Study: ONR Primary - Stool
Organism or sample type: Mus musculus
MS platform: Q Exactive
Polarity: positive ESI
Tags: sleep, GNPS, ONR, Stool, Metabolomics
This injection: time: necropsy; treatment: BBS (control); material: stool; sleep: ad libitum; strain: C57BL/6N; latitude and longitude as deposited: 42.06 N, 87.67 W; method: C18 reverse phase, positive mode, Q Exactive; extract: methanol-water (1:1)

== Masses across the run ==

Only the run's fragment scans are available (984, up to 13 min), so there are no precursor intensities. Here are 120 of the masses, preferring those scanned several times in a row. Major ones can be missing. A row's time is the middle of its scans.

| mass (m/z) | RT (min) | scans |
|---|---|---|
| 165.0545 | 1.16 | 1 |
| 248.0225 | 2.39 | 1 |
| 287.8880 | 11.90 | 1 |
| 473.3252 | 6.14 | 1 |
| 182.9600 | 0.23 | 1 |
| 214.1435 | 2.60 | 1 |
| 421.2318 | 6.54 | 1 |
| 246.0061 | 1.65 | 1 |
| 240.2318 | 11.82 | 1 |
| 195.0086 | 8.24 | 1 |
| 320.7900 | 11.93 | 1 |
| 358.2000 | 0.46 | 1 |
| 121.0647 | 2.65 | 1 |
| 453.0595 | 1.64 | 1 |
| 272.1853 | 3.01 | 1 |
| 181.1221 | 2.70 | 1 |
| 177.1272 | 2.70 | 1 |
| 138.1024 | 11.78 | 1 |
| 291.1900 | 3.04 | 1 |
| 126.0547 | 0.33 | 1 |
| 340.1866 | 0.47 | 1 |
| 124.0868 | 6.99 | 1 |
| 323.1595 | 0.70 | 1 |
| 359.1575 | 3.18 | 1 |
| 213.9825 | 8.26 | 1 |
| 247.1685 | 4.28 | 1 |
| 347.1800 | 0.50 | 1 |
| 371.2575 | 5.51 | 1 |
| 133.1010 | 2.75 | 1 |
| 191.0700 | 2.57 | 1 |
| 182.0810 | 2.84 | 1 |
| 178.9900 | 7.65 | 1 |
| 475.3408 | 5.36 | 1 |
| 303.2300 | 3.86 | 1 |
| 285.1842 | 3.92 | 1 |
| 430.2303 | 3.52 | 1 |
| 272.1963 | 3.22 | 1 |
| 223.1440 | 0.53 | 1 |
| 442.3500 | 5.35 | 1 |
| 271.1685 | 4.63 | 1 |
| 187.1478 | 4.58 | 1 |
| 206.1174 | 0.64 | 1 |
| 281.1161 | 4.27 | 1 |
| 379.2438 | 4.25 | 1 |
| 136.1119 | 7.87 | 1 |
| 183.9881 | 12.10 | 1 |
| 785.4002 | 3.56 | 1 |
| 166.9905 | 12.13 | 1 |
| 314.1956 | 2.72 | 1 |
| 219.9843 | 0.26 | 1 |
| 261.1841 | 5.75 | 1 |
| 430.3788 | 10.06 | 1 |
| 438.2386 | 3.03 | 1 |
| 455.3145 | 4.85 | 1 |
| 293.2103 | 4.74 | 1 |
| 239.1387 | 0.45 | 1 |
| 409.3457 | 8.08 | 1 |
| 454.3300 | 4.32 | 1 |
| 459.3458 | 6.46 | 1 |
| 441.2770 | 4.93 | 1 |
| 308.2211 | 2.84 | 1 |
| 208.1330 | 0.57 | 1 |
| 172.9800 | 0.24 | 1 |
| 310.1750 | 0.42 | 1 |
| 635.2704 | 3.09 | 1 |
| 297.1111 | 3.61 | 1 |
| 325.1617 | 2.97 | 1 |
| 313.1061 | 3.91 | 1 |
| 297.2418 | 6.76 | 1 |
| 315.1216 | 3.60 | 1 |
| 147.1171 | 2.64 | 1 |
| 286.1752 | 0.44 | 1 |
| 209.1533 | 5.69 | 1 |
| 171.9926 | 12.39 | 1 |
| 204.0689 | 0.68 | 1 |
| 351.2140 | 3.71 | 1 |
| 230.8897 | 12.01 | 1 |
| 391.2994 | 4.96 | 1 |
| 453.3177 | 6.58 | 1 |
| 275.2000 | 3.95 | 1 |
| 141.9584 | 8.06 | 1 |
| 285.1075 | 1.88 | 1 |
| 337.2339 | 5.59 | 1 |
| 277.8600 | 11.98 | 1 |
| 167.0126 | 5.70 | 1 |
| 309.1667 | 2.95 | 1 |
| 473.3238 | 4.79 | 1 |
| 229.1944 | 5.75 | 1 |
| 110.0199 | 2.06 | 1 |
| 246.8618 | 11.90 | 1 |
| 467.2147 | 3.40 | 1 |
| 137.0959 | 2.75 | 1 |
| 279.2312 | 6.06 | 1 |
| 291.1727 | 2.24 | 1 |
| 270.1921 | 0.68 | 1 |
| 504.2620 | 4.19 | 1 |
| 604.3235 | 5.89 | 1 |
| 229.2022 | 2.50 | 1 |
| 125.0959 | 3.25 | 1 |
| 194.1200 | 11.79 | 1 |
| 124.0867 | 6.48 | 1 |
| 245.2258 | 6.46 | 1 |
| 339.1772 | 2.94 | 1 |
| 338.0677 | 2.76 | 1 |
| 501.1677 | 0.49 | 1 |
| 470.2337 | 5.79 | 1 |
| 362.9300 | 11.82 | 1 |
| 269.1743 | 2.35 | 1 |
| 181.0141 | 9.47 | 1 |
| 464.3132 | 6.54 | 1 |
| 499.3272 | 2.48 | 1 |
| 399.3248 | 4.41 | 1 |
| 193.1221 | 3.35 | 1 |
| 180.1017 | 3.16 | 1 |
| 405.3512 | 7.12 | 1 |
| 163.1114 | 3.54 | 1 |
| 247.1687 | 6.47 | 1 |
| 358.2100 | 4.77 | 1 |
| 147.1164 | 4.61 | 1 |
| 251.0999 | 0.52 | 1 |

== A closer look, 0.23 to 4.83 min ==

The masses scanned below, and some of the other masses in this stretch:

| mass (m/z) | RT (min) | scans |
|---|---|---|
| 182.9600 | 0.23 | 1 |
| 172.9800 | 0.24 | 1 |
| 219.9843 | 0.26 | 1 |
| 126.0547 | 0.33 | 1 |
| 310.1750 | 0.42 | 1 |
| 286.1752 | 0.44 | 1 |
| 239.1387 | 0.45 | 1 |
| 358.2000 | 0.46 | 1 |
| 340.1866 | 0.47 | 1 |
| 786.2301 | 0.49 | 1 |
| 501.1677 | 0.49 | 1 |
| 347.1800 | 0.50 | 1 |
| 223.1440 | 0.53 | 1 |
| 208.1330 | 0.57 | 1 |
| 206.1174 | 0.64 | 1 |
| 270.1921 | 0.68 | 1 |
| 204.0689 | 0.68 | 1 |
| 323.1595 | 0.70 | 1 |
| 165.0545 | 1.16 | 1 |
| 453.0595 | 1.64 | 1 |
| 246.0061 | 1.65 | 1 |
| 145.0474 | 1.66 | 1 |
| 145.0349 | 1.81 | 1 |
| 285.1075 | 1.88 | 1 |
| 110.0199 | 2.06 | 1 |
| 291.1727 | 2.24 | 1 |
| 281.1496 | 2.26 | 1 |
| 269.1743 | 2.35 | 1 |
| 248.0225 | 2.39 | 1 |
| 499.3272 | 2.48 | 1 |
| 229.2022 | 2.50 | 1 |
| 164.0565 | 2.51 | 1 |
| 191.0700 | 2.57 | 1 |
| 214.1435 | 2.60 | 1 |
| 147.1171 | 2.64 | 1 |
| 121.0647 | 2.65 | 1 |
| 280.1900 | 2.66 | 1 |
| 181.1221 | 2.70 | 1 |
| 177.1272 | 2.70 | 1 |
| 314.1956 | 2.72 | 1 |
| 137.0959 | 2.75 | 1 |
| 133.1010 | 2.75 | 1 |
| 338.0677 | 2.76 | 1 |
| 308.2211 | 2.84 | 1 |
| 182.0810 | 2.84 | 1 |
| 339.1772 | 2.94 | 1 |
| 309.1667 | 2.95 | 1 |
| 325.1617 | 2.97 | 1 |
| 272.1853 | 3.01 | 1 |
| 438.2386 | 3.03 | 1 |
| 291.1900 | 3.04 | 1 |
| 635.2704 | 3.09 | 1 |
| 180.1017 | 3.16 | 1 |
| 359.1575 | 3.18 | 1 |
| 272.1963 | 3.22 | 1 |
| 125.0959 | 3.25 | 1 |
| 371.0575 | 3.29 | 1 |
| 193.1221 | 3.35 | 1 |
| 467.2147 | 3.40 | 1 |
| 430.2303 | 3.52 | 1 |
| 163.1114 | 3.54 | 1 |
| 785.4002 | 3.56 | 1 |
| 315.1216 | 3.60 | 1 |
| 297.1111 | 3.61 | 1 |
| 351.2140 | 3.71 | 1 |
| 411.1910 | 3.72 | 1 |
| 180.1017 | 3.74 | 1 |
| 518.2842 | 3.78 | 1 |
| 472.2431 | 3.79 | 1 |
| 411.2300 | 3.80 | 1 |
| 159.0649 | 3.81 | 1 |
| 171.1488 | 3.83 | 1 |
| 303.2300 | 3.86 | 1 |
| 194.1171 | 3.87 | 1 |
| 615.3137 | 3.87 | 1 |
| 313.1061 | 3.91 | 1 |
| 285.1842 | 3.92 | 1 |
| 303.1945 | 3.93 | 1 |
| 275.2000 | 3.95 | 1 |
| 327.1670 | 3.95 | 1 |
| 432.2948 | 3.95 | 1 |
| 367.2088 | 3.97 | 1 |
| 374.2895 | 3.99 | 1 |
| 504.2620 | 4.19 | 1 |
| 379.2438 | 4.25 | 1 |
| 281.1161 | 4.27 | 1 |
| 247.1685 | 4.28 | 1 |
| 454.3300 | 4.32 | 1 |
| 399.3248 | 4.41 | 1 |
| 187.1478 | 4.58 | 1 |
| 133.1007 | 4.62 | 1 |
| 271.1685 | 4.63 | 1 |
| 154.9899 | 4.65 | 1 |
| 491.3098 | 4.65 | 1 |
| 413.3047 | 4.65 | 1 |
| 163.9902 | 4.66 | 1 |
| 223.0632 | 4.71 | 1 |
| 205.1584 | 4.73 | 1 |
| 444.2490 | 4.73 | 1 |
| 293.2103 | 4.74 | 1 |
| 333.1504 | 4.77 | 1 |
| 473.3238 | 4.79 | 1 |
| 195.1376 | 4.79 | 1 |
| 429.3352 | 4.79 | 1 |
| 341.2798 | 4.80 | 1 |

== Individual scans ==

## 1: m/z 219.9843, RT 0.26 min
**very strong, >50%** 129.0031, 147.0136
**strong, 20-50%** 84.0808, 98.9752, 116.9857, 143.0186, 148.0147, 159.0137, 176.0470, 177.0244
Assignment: No confident match or formula.

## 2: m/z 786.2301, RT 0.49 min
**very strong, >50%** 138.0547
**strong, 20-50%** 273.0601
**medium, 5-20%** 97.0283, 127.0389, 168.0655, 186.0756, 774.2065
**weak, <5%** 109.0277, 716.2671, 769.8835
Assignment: Low-mass fragments fit 168.0655 C8H10NO3+, 138.0547 C7H8NO2+, 127.0389 C6H7O3+, 97.0283 C5H5O2+.

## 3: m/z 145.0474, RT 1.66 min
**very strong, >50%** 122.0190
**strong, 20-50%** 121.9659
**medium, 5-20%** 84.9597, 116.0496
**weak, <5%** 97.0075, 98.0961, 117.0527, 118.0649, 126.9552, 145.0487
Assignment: Best ion formula, uncertain: C9H6NO+. The selected precursor is its M+1 isotope peak.

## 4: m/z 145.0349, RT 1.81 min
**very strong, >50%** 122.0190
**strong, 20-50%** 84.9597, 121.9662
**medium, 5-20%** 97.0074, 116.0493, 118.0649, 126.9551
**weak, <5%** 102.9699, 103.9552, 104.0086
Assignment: Not annotated.

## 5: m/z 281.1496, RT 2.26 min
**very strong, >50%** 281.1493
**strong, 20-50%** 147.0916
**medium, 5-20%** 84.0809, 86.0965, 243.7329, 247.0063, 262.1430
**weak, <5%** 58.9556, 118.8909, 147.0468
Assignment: Best ion formula, uncertain: C14H21N2O4+. This spectrum alone may not be enough to confirm it.
Fragment ions: 84.0809 C5H10N+ | 86.0965 C5H12N+ | 147.0916 C9H11N2+ | 281.1493 precursor
Possible structures for C14H21N2O4 [M]+ (probability): C[N+](C)(C)CC(=O)NC(Cc1ccc(O)cc1)C(=O)O, p=35% | not listed, p=65%

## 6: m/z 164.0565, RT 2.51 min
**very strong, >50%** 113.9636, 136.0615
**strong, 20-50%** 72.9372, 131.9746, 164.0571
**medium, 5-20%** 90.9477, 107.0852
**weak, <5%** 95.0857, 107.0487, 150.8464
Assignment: Best ion formula, uncertain: C6H6N5O+. Much of the strong signal is not assigned to this ion.

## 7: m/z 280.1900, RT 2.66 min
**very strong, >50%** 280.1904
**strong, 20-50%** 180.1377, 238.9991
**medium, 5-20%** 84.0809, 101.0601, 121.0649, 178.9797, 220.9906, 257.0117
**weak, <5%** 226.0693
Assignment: Ion C16H26NO3+, likely [M+H]+ of C16H25NO3; structure open.

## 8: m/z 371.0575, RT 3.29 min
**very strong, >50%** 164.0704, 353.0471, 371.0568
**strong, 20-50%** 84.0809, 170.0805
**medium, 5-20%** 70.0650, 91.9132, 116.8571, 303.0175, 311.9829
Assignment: Neutral losses: H2O to 353.0471. Low-mass fragments fit 84.0809 C5H10N+, 70.0650 C4H8N+. Often a marker: 84.0809 (lysine or pipecolate immonium), 70.0650 (proline immonium); isomers are possible. Tentative formulas, best first: C10H15N2O13+, score 0.18.

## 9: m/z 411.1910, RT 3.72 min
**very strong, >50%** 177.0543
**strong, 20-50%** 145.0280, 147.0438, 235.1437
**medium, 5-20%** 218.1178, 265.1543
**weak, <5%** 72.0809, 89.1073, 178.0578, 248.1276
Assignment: Likely COc1cc(C=CC(=O)NCCCCNC(=O)C=Cc2ccc(O)cc2)ccc1O (C23H26N2O5, [M+H]+). Likely class: Cinnamic acids and derivatives.
Fragment ions: 89.1073 C4H13N2+ | 145.0280 C9H5O2+ | 147.0438 C9H7O2+ coumaroyl acylium | 177.0543 C10H9O3+ feruloyl acylium | 218.1178 C13H16NO2+ (piece *CCCCNC(=O)C=Cc1ccc(O)cc1) | 235.1437 C13H19N2O2+ (piece *NCCCCNC(=O)C=Cc1ccc(O)cc1) | 265.1543 C14H21N2O3+
Possible structures for C23H26N2O5 [M+H]+ (probability): COc1cc(C=CC(=O)NCCCCNC(=O)C=Cc2ccc(O)cc2)ccc1O, p=73% | Coumaroyl feruloylputrescine, COc1cc(C=CC(=O)N(CCCCN)C(=O)C=Cc2ccc(O)cc2)ccc1O, p=4% | not listed, p=23%

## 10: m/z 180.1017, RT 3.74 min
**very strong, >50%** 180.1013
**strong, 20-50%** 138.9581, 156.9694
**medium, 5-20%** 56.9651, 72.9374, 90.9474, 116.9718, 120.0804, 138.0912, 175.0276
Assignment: Best ion formula, uncertain: C10H14NO2+. A better scan would help confirm this.

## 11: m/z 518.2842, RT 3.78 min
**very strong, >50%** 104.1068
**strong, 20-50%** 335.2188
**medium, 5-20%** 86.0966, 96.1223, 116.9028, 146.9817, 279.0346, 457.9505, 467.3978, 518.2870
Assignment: Ion C23H46NNaO8P+, likely [M+Na]+ of C23H46NO8P; structure open. Likely class: Glycerophospholipids.
Fragment ions: 86.0966 C5H12N+ | 104.1068 C5H14NO+ | 146.9817 C2H5NaO4P+ | 335.2188 C18H32NaO4+ | 518.2870 precursor

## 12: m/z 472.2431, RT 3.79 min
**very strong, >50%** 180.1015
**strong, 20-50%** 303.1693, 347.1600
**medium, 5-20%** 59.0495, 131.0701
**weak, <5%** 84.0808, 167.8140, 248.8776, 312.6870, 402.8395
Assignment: Best ion formula, uncertain: C25H34N3O6+. This ion alone may not settle the call.
Fragment ions: 59.0495 C3H7O+ | 84.0808 C5H10N+ | 131.0701 C6H11O3+ | 180.1015 C10H14NO2+ | 303.1693 C17H23N2O3+ | 347.1600 C18H23N2O5+

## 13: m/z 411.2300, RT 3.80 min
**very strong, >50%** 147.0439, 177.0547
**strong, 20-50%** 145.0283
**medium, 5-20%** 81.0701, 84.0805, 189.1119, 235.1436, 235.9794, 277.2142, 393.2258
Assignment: Low-mass fragments fit 84.0805 C5H10N+, 81.0701 C6H9+. Tentative formulas, best first: C21H35N2O4S+, score 0.16.

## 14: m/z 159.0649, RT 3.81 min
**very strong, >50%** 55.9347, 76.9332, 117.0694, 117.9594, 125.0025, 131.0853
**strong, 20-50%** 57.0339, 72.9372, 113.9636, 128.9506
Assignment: Best ion formula, uncertain: C7H11O4+. A better scan would help confirm this.

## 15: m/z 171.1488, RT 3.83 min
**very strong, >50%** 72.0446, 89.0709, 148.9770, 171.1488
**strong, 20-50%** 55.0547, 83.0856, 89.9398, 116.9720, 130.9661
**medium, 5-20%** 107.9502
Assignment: Best ion formula, uncertain: C9H19N2O+.

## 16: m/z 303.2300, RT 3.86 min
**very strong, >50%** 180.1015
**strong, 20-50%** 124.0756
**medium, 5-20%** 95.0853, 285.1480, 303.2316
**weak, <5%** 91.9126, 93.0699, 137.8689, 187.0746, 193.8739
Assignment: Best ion formula, uncertain: C20H31O2+. A better scan would help confirm this. Much of the strong signal is not assigned to this ion.

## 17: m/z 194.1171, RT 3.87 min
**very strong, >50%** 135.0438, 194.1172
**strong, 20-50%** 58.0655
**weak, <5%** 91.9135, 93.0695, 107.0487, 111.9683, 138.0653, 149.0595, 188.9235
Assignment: Tentatively (4-carboxyphenyl)methyl-trimethylazanium, C[N+](C)(C)Cc1ccc(C(=O)O)cc1 or a related isomer (C11H16NO2, [M]+).
Fragment ions: 58.0655 C3H8N+ | 107.0487 C7H7O+ (loss of C4H9NO) | 135.0438 C8H7O2+ (loss of C3H9N) | 194.1172 precursor
Possible structures for C11H16NO2 [M]+ (probability): (4-carboxyphenyl)methyl-trimethylazanium, C[N+](C)(C)Cc1ccc(C(=O)O)cc1, p=49% | (3-carboxyphenyl)methyl-trimethylazanium, C[N+](C)(C)Cc1cccc(C(=O)O)c1, p=6% | not listed, p=45%

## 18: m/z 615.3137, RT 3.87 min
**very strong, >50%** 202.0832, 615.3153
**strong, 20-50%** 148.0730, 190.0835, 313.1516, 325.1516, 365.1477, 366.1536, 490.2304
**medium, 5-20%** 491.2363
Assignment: Tentatively Urobilinogen, CCC1=C(C)C(Cc2[nH]c(Cc3[nH]c(CC4NC(=O)C(C)=C4CC)c(C)c3CCC(=O)O)c(CCC(=O)O)c2C)NC1=O (C33H44N4O6, [M+Na]+). Likely class: Tetrapyrroles and derivatives.
Fragment ions: 148.0730 C7H11NNaO+ | 190.0835 C9H13NNaO2+ | 202.0832 C10H13NNaO2+ | 490.2304 C26H33N3NaO5+ | 615.3153 precursor
Possible structures for C33H44N4O6 [M+Na]+ (probability): Urobilinogen, CCC1=C(C)C(Cc2[nH]c(Cc3[nH]c(CC4NC(=O)C(C)=C4CC)c(C)c3CCC(=O)O)c(CCC(=O)O)c2C)NC1=O, p=68% | CCC1=C(C)C(Cc2[nH]c(Cc3[nH]c(CC4NC(=O)C(CC)=C4C)c(C)c3CCC(=O)O)c(CCC(=O)O)c2C)NC1=O, p=8% | not listed, p=24%

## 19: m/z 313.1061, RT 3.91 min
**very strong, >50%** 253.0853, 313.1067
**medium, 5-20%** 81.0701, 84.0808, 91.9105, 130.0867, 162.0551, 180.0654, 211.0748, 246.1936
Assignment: Neutral losses: C2H4O2 to 253.0853. Tentative formulas, best first: C10H21N2O7S+, score 0.67. If C10H21N2O7S+: assigned product ions: 253.0853 C8H17N2O5S+, 211.0748 C6H15N2O4S+, 180.0654 C9H10NO3+, 162.0551 C9H8NO2+, 130.0867 C6H12NO2+, 84.0808 C5H10N+, 81.0701 C6H9+.

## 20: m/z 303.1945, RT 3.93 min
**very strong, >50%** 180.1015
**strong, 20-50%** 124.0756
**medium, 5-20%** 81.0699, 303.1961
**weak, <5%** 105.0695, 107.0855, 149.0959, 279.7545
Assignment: Ion formula C19H27O3+; adduct and structure open. A better scan would help confirm this. Much of the strong signal is not assigned to this ion.

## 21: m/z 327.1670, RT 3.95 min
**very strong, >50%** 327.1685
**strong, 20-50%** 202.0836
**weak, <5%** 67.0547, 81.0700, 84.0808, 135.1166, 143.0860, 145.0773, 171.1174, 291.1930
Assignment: Best ion formula, uncertain: C17H24N2NaO3+.
Fragment ions: 67.0547 C5H7+ | 81.0700 C6H9+ | 84.0808 C5H10N+ | 135.1166 C10H15+ | 143.0860 C11H11+ | 171.1174 C13H15+ | 202.0836 C10H13NNaO2+ | 327.1685 precursor
Possible structures for C17H24N2O3 [M+Na]+ (probability): methyl (2S)-2-(cyclohexylcarbamoylamino)-3-phenylpropanoate, COC(=O)C(Cc1ccccc1)NC(=O)NC1CCCCC1, p=10% | not listed, p=90%

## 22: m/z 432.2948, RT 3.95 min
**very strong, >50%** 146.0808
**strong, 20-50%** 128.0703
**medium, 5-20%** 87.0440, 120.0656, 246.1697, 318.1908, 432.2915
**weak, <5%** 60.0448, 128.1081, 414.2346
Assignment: Best ion formula, uncertain: C22H42NO7+. A better scan would help confirm this.
Fragment ions: 60.0448 C2H6NO+ | 87.0440 C4H7O2+ | 120.0656 C4H10NO3+ | 128.0703 C6H10NO2+ | 146.0808 C6H12NO3+ | 246.1697 C12H24NO4+ | 318.1908 C15H28NO6+ | 432.2915 precursor

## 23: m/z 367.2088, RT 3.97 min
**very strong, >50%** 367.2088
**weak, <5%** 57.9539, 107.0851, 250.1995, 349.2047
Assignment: Best ion formula, uncertain: C18H32NaO6+. A better scan would help confirm this.

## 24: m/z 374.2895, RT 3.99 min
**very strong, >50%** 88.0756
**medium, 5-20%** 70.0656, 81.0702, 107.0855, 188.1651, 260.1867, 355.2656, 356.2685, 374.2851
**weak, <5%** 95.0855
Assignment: Ion C20H40NO5+, likely [M+H]+ of C20H39NO5; structure open.
Fragment ions: 70.0656 C4H8N+ | 81.0702 C6H9+ | 88.0756 C4H10NO+ | 95.0855 C7H11+ | 107.0855 C8H11+ | 188.1651 C10H22NO2+ | 374.2851 precursor

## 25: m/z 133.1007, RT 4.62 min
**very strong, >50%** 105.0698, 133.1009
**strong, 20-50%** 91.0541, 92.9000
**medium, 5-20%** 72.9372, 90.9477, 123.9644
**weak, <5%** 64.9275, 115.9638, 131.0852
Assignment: Ion formula C10H13+; adduct and structure open. A better scan would help confirm this.
Fragment ions: 91.0541 C7H7+ (loss of C3H6) | 105.0698 C8H9+ (loss of C2H4) | 133.1009 precursor
Possible structures (probability): 4-tert-Butylphenol, CC(C)(C)c1ccc(O)cc1 as [M+H-H2O]+, p=16% | Cuminyl alcohol, CC(C)c1ccc(CO)cc1 as [M+H-H2O]+, p=5% | 2-Methyl-1-phenylpropan-2-ol, CC(C)(O)Cc1ccccc1 as [M+H-H2O]+, p=5% | Dicyclopentadiene, C1=CC2C3C=CC(C3)C2C1 as [M+H]+, p=4% | not listed, p=70%

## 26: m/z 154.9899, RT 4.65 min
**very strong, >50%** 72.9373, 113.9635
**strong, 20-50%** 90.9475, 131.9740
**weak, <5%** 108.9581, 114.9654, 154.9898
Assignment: Reads as inorganic or metal-containing ion.

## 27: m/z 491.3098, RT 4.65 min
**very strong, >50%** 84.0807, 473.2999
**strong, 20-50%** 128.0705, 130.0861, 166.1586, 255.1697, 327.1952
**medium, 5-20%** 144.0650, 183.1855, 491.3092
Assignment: Best ion formula, uncertain: C27H43N2O6+.
Fragment ions: 84.0807 C5H10N+ | 128.0705 C6H10NO2+ | 130.0861 C6H12NO2+ | 144.0650 C6H10NO3+ | 166.1586 C11H20N+ | 183.1855 C11H23N2+ | 255.1697 C13H23N2O3+ | 327.1952 C21H27O3+ | 473.2999 C27H41N2O5+ (loss of H2O) | 491.3092 precursor

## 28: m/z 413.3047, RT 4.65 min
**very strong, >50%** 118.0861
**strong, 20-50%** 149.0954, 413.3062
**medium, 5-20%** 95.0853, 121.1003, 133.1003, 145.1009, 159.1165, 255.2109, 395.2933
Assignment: Ion formula C27H41O3+; adduct and structure open. A better scan would help confirm this.

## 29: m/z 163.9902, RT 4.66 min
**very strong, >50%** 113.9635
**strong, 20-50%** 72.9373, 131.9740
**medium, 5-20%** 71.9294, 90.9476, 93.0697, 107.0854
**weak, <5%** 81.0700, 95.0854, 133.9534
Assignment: Reads as inorganic or metal-containing ion.

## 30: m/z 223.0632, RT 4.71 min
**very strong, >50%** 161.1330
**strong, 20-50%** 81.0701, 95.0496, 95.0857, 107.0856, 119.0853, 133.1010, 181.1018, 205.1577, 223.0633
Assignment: Reads as inorganic or metal-containing ion. A better scan would help confirm this.

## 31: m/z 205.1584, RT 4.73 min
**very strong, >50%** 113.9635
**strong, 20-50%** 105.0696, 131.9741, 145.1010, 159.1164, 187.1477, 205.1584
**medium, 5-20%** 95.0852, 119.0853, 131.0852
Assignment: Ion formula C14H21O+; adduct and structure open.
Fragment ions: 95.0852 C7H11+ | 105.0696 C8H9+ | 119.0853 C9H11+ (loss of C5H10O) | 131.0852 C10H11+ (loss of C4H10O) | 145.1010 C11H13+ (loss of C3H8O) | 159.1164 C12H15+ (loss of C2H6O) | 187.1477 C14H19+ (loss of H2O) | 205.1584 precursor
Possible structures for C14H20O [M+H]+ (probability): 2-Benzylidene-1-heptanol, CCCCCC(=Cc1ccccc1)CO, p=12% | not listed, p=88%

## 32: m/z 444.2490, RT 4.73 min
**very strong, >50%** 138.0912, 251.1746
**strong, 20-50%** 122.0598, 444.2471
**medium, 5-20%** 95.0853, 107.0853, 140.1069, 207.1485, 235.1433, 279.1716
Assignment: Tentative formulas, best first: C24H34N3O5+, score 0.72. Top candidate: [M+H]+ of C24H33N3O5. If C24H34N3O5+: assigned ions: 251.1746 C14H23N2O2+, 235.1433 C13H19N2O2+, 207.1485 C12H19N2O+, 140.1069 C8H14NO+, 138.0912 C8H12NO+, 122.0598 C7H8NO+, 107.0853 C8H11+, 95.0853 C7H11+.

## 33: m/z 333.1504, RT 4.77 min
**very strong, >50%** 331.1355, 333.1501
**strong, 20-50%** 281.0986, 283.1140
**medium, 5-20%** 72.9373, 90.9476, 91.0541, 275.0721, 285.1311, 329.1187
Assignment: Low-mass fragments fit 91.0541 C7H7+. Tentative formulas, best first: C19H25O3S+, score 0.26.

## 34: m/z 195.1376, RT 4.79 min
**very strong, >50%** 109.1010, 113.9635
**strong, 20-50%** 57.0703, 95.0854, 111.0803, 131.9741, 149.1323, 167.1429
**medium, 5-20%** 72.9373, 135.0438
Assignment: Ion C12H19O2+, likely [M+H]+ of C12H18O2; structure open.
Fragment ions: 57.0703 C4H9+ | 95.0854 C7H11+ | 109.1010 C8H13+ (loss of C4H6O2) | 111.0803 C7H11O+ (loss of C5H8O) | 149.1323 C11H17+ (loss of CH2O2) | 167.1429 C11H19O+ (loss of CO)

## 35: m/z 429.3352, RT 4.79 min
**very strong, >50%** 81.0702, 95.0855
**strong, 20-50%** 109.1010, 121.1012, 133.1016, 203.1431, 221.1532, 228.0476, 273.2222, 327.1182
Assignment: Best ion formula, uncertain: C28H45O3+. Likely class: Steroids and steroid derivatives.
Fragment ions: 81.0702 C6H9+ | 95.0855 C7H11+ | 109.1010 C8H13+ | 121.1012 C9H13+ | 133.1016 C10H13+ | 203.1431 C14H19O+ | 221.1532 C14H21O2+ | 273.2222 C19H29O+

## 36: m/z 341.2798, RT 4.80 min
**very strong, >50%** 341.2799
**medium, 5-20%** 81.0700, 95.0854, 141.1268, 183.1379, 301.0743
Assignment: Best ion formula, uncertain: C19H37N2O3+.
Fragment ions: 81.0700 C6H9+ | 95.0854 C7H11+ | 141.1268 C9H17O+ | 183.1379 C11H19O2+ | 341.2799 precursor
Possible structures for C19H36N2O3 [M+H]+ (probability): CCCC(CCC)C(=O)CCC(=O)NCCC(C)(N)C(=O)C(C)C, p=22% | not listed, p=78%

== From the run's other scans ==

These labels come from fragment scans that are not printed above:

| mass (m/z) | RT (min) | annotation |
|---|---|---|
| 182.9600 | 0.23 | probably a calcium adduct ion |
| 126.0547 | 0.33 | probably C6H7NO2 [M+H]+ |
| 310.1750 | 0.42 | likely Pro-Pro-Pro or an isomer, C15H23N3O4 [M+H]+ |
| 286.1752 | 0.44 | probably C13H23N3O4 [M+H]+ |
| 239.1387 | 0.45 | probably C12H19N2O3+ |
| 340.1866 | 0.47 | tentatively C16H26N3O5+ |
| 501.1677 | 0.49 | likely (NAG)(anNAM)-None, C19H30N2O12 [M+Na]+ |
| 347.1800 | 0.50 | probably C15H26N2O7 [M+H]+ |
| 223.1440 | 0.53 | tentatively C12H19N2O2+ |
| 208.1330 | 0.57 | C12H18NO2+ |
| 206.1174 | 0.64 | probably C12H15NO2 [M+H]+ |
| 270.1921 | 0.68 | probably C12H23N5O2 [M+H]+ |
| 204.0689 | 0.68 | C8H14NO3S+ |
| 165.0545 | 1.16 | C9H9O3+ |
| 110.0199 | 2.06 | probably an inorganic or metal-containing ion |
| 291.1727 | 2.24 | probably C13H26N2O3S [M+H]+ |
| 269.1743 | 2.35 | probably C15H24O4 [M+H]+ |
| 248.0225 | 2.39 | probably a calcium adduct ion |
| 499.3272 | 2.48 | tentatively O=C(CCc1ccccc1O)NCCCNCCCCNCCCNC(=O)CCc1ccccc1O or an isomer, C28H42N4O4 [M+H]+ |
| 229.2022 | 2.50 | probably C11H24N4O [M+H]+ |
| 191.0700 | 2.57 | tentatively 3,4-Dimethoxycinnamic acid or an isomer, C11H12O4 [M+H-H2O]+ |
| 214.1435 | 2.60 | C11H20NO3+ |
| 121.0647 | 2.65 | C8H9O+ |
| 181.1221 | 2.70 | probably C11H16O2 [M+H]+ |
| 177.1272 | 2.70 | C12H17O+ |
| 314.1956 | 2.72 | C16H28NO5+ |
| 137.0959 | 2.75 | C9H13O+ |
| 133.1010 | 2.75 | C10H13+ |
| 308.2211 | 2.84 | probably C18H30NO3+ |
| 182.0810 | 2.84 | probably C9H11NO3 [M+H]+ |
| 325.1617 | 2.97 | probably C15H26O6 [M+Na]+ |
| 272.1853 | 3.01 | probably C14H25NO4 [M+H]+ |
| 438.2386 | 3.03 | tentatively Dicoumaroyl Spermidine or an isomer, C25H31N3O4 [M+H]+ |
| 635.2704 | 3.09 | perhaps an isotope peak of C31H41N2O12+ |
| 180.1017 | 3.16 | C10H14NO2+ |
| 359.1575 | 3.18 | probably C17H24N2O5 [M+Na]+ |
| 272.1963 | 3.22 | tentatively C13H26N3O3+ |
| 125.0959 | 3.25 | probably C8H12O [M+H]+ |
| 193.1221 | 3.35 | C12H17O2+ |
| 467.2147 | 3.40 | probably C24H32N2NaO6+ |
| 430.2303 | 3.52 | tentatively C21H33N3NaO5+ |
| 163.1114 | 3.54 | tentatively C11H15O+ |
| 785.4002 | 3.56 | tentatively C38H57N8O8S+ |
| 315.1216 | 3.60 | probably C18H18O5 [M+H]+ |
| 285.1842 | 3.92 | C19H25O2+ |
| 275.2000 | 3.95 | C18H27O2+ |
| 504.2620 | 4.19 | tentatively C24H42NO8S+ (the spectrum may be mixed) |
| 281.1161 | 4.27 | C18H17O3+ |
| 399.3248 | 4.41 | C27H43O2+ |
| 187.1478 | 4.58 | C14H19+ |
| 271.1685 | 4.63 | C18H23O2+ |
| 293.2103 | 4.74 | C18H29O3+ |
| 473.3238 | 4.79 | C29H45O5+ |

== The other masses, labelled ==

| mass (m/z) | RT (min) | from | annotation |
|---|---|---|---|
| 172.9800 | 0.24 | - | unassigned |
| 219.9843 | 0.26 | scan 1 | unassigned |
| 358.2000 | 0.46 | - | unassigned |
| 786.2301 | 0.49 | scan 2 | unassigned |
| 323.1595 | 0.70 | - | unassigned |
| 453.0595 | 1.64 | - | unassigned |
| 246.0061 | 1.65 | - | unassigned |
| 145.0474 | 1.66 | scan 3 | perhaps an isotope peak of C9H6NO+ |
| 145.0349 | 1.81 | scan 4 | unassigned |
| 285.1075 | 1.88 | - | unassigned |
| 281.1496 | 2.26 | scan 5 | tentatively C14H21N2O4+ |
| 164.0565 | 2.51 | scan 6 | tentatively C6H6N5O+ (the spectrum may be mixed) |
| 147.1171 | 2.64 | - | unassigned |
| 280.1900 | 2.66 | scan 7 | probably C16H25NO3 [M+H]+ |
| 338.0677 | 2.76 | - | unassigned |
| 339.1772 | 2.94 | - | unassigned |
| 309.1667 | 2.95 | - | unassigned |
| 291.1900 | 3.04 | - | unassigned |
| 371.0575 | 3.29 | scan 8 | unassigned |
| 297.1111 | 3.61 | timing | probably [M+H-H2O]+ of the molecule that gives 315.1216 (C18H18O5) |
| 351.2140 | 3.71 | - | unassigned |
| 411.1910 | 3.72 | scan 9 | likely COc1cc(C=CC(=O)NCCCCNC(=O)C=Cc2ccc(O)cc2)ccc1O, C23H26N2O5 [M+H]+ |
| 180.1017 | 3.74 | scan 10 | tentatively C10H14NO2+ |
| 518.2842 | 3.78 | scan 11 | probably C23H46NO8P [M+Na]+ |
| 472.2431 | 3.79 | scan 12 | tentatively C25H34N3O6+ |
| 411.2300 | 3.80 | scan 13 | unassigned |
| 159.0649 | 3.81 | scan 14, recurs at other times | tentatively C7H11O4+ (perhaps background, or a peak's tail) |
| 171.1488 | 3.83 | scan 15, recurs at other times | tentatively C9H19N2O+ (perhaps background, or a peak's tail) |
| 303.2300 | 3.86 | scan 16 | tentatively C20H31O2+ (the spectrum may be mixed) |
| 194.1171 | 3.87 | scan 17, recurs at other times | tentatively (4-carboxyphenyl)methyl-trimethylazanium or an isomer, C11H16NO2 [M]+, usually a lab contaminant (perhaps background, or a peak's tail) |
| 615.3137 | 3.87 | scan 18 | tentatively Urobilinogen, C33H44N4O6 [M+Na]+ |
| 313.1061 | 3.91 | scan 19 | unassigned |
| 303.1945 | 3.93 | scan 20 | probably C19H27O3+ (the spectrum may be mixed) |
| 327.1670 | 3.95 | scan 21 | tentatively C17H24N2NaO3+ |
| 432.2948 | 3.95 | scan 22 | tentatively C22H42NO7+ |
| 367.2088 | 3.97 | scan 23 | tentatively C18H32NaO6+ |
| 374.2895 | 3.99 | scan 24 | probably C20H39NO5 [M+H]+ |
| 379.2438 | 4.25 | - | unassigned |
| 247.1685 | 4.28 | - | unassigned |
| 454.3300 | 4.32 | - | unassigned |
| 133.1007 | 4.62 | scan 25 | probably C10H13+ |
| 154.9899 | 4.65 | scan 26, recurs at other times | probably an inorganic or metal-containing ion (perhaps background, or a peak's tail) |
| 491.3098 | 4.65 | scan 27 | tentatively C27H43N2O6+ |
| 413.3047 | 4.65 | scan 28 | probably C27H41O3+ |
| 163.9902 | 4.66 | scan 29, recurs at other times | probably an inorganic or metal-containing ion (perhaps background, or a peak's tail) |
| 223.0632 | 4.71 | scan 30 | probably an inorganic or metal-containing ion |
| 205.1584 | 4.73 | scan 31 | C14H21O+ |
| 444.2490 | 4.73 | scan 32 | unassigned |
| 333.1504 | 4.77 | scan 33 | unassigned |
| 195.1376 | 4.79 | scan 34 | probably C12H18O2 [M+H]+ |
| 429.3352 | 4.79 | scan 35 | tentatively C28H45O3+ |
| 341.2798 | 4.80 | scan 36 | tentatively C19H37N2O3+ |

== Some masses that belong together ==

- At 3.60 min, 2 masses probably come from one molecule, C18H18O5: 315.1216 [M+H]+ and 297.1111 [M+H-H2O]+.